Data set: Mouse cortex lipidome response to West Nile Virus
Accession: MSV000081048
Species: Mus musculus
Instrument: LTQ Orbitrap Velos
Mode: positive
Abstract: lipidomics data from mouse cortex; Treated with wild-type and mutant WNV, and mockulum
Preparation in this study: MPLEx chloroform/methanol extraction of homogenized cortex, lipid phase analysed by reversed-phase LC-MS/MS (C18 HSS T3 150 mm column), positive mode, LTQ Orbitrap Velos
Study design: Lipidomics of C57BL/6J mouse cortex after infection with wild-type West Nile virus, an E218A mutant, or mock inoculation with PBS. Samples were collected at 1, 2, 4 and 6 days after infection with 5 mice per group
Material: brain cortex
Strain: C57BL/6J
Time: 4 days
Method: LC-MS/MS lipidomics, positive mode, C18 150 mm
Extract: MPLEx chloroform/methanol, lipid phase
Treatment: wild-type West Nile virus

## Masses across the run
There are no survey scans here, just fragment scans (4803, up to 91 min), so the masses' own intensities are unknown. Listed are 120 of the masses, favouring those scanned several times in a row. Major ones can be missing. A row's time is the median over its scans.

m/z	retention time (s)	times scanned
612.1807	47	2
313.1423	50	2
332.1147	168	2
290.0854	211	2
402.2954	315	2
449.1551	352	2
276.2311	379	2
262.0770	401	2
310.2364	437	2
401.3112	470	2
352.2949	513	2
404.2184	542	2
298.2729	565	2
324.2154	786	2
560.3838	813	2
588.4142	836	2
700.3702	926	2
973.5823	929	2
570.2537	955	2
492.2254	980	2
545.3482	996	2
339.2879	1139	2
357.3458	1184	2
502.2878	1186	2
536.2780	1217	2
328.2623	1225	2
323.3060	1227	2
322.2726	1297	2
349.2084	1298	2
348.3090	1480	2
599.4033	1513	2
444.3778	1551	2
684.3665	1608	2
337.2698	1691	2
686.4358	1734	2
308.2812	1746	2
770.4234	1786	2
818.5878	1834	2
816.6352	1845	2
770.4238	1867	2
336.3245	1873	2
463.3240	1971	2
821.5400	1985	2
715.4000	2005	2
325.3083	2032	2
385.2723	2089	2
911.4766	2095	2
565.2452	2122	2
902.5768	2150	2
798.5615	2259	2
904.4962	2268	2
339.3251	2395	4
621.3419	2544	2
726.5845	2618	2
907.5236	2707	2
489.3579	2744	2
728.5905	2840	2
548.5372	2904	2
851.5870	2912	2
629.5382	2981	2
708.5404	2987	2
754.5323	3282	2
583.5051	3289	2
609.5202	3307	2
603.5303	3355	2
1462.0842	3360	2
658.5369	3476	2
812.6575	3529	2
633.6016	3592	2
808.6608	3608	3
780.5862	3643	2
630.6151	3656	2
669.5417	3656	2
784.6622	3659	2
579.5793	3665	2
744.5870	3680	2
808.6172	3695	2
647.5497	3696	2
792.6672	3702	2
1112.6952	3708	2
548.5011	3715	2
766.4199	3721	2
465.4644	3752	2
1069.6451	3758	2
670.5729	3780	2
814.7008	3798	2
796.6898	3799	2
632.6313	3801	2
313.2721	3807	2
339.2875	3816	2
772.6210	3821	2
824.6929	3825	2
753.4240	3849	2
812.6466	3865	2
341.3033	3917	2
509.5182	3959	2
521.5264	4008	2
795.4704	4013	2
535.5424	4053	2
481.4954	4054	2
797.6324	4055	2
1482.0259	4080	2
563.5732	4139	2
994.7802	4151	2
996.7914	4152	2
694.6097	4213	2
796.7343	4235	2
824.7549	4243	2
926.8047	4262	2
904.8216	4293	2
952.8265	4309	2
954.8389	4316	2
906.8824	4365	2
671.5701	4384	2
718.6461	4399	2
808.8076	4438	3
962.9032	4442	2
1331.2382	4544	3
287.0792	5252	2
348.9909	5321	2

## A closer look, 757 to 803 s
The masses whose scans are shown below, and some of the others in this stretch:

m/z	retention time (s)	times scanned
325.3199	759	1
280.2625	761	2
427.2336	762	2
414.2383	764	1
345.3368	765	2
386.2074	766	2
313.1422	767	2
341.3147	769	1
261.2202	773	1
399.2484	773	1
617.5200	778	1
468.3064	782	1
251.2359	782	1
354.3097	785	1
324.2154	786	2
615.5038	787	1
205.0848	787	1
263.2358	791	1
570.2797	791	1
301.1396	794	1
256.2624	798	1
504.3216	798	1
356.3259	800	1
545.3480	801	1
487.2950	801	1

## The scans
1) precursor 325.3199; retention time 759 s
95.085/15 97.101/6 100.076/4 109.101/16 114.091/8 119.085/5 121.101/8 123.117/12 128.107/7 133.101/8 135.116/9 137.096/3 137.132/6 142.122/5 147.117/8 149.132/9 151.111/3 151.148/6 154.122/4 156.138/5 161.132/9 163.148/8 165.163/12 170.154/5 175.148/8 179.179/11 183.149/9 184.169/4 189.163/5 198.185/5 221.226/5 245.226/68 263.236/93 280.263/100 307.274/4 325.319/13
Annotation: Neutral losses: C2H7N to 280.263. Low-mass fragments fit 165.163 C12H21+, 151.148 C11H19+, 142.122 C8H16NO+, 137.132 C10H17+, 128.107 C7H14NO+, 123.117 C9H15+, 121.101 C9H13+, 114.091 C6H12NO+, 109.101 C8H13+, 97.101 C7H13+, 95.085 C7H11+. Candidate ion formulas, none certain: C20H41N2O+, score 0.22. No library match.

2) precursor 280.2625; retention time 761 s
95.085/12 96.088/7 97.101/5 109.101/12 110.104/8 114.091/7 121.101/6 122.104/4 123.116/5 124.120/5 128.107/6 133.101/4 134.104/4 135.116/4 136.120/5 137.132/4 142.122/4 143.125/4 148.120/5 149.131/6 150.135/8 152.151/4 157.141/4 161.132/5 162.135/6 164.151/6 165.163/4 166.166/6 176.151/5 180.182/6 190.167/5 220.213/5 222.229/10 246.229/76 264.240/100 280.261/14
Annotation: Ion formula C18H34NO+; adduct and structure open. A better scan would help confirm this. Some main peaks are unassigned, so the spectrum may be mixed.

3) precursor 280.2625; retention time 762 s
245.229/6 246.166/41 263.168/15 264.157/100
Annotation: Ion formula C18H34NO+; adduct and structure open. A better scan would help confirm this. Some main peaks are unassigned, so the spectrum may be mixed.

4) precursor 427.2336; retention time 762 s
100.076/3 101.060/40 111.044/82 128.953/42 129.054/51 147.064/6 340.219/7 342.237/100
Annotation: Low-mass fragments fit 129.054 C6H9O3+, 111.044 C6H7O2+, 101.060 C5H9O2+. Formula: undetermined. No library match.

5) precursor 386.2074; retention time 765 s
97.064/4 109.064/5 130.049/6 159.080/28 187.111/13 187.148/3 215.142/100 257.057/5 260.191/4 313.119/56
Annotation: Candidate ion formulas, none certain: C19H33NO5P+, score 0.70. Top candidate: [M+H]+ of C19H32NO5P. Assuming C19H33NO5P+: peaks explained: 313.119 C15H22O5P+, 257.057 C11H14O5P+, 215.142 C15H19O+, 187.111 C13H15O+, 159.080 C11H11O+, 109.064 C7H9O+, 97.064 C6H9O+. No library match.

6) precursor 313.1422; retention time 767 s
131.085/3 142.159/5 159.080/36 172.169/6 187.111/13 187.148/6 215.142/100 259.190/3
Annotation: Tentative composition C19H21O4+. Confidence 0.60.
Fragment ions: 215.142 C15H19O+ (C4H2O3 lost); 187.111 C13H15O+; 159.080 C11H11O+

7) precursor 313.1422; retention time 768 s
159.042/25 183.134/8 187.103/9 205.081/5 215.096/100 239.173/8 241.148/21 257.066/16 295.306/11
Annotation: Tentative composition C19H21O4+. A better scan would help confirm this. Some main peaks are unassigned, so the spectrum may be mixed.

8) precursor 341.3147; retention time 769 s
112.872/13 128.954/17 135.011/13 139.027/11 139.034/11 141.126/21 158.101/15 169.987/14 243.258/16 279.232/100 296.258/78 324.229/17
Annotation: Tentative composition C20H41N2O2+. A better scan would help confirm this.

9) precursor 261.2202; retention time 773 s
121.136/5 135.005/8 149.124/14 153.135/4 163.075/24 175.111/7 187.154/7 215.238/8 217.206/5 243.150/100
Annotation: Ion formula C18H29O+; adduct and structure open. A better scan would help confirm this. Some main peaks are unassigned, so the spectrum may be mixed.

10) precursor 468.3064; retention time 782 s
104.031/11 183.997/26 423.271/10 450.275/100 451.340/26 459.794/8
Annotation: Tentative composition C22H47NO7P+. A better scan would help confirm this. Confidence 0.69.

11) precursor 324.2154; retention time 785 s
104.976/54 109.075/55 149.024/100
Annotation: Tentative composition C18H30NO4+.

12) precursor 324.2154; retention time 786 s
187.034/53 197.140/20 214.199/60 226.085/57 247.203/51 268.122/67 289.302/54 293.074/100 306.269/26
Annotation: Tentative composition C18H30NO4+.

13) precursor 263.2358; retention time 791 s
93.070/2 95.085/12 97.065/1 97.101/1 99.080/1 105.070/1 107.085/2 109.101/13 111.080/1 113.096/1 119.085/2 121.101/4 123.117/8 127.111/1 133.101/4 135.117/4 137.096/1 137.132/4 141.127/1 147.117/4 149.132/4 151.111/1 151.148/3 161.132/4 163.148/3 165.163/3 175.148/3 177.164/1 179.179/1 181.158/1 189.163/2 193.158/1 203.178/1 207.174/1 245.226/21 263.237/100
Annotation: Ion formula C18H31O+; adduct and structure open. Confidence 1.00.
Fragment ions: 263.237 C18H31O+ precursor; 245.226 C18H29+ (H2O lost); 189.163 C14H21+ (C4H10O lost); 179.179 C13H23+ (C5H8O lost); 177.164 C13H21+ (C5H10O lost); 175.148 C13H19+ (C5H12O lost); 165.163 C12H21+ (C6H10O lost); 163.148 C12H19+; 161.132 C12H17+; 151.148 C11H19+; 149.132 C11H17+; 147.117 C11H15+; 141.127 C9H17O+; 137.132 C10H17+; 137.096 C9H13O+; 135.117 C10H15+; 133.101 C10H13+; 127.111 C8H15O+; 123.117 C9H15+; 121.101 C9H13+; 119.085 C9H11+; 113.096 C7H13O+; 111.080 C7H11O+; 109.101 C8H13+; 107.085 C8H11+; 105.070 C8H9+; 99.080 C6H11O+; 97.101 C7H13+; 95.085 C7H11+; 93.070 C7H9+

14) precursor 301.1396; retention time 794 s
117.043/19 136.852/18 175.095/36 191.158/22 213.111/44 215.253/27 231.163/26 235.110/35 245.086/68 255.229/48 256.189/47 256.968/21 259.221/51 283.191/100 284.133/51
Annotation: Tentative composition C16H22NaO4+. A better scan would help confirm this.

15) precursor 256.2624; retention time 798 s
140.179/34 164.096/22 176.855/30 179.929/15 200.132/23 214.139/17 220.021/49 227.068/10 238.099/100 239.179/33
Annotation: Tentative composition C16H34NO+.

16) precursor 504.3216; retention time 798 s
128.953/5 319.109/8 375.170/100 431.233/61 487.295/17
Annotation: Tentative composition C29H47NO4P+. Confidence 0.59.
Fragment ions: 487.295 C29H44O4P+ (NH3 lost); 431.233 C25H36O4P+ (C4H11N lost); 375.170 C21H28O4P+; 319.109 C17H20O4P+
Candidates for C29H43O4P [M+NH4]+, with the chance of each: CC(C)(C)c1cc2c(c(C(C)(C)C)c1)OP(=O)(O)Oc1c(cc(C(C)(C)C)cc1C(C)(C)C)C2 (47%); not listed (53%)

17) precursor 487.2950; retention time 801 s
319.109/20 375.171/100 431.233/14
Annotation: Tentatively CC(C)(C)c1cc2c(c(C(C)(C)C)c1)OP(=O)(O)Oc1c(cc(C(C)(C)C)cc1C(C)(C)C)C2 (C29H43O4P, [M+H]+). Confidence 0.54. Class: Organic phosphoric acids and derivatives.
Fragment ions: 431.233 C25H36O4P+ (C4H8 lost); 375.171 C21H28O4P+; 319.109 C17H20O4P+
Candidates for C29H43O4P [M+H]+, with the chance of each: CC(C)(C)c1cc2c(c(C(C)(C)C)c1)OP(=O)(O)Oc1c(cc(C(C)(C)C)cc1C(C)(C)C)C2 (54%); CC(C)(C)c1ccc2c(C(C)(C)C)c1Cc1c(C(C)(C)C)ccc(c1C(C)(C)C)OP(=O)(O)O2 (4%); COP1(=O)Oc2c(cc(C(C)(C)C)cc2C(C)(C)C)-c2cc(C(C)(C)C)cc(C(C)(C)C)c2O1 (4%); CC(C)(C)c1cc2c(c(C(C)(C)C)c1)Cc1c(cc(C(C)(C)C)cc1C(C)(C)C)OP(=O)(O)O2 (4%); not listed (34%)

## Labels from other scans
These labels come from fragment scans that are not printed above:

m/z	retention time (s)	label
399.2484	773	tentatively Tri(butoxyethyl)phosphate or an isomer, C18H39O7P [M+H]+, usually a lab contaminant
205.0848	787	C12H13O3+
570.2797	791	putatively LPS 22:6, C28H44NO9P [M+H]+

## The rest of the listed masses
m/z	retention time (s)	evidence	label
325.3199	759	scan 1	unknown
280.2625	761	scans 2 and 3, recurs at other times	probably C18H34NO+ (the spectrum may be mixed) (perhaps background, or a peak's tail)
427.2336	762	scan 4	unknown
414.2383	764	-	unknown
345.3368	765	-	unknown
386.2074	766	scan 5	unknown
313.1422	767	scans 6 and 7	tentatively C19H21O4+
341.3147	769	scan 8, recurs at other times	tentatively C20H41N2O2+ (perhaps background, or a peak's tail)
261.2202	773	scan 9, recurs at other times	probably C18H29O+ (the spectrum may be mixed) (perhaps background, or a peak's tail)
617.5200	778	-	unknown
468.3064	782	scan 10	tentatively C22H47NO7P+
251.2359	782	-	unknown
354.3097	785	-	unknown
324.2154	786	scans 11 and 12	tentatively C18H30NO4+
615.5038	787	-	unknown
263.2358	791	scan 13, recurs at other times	C18H31O+ (perhaps background, or a peak's tail)
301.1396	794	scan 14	tentatively C16H22NaO4+
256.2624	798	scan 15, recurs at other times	tentatively C16H34NO+ (perhaps background, or a peak's tail)
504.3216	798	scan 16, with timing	probably [M+NH4]+ of the molecule that gives 487.2950 (C29H43O4P), usually a lab contaminant
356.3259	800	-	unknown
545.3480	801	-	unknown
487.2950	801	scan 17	tentatively CC(C)(C)c1cc2c(c(C(C)(C)C)c1)OP(=O)(O)Oc1c(cc(C(C)(C)C)cc1C(C)(C)C)C2, C29H43O4P [M+H]+, usually a lab contaminant

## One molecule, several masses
- At 801 s, 2 masses probably come from one molecule, tentatively CC(C)(C)c1cc2c(c(C(C)(C)C)c1)OP(=O)(O)Oc1c(cc(C(C)(C)C)cc1C(C)(C)C)C2 (C29H43O4P), usually a lab contaminant: 487.2950 [M+H]+ and 504.3216 [M+NH4]+.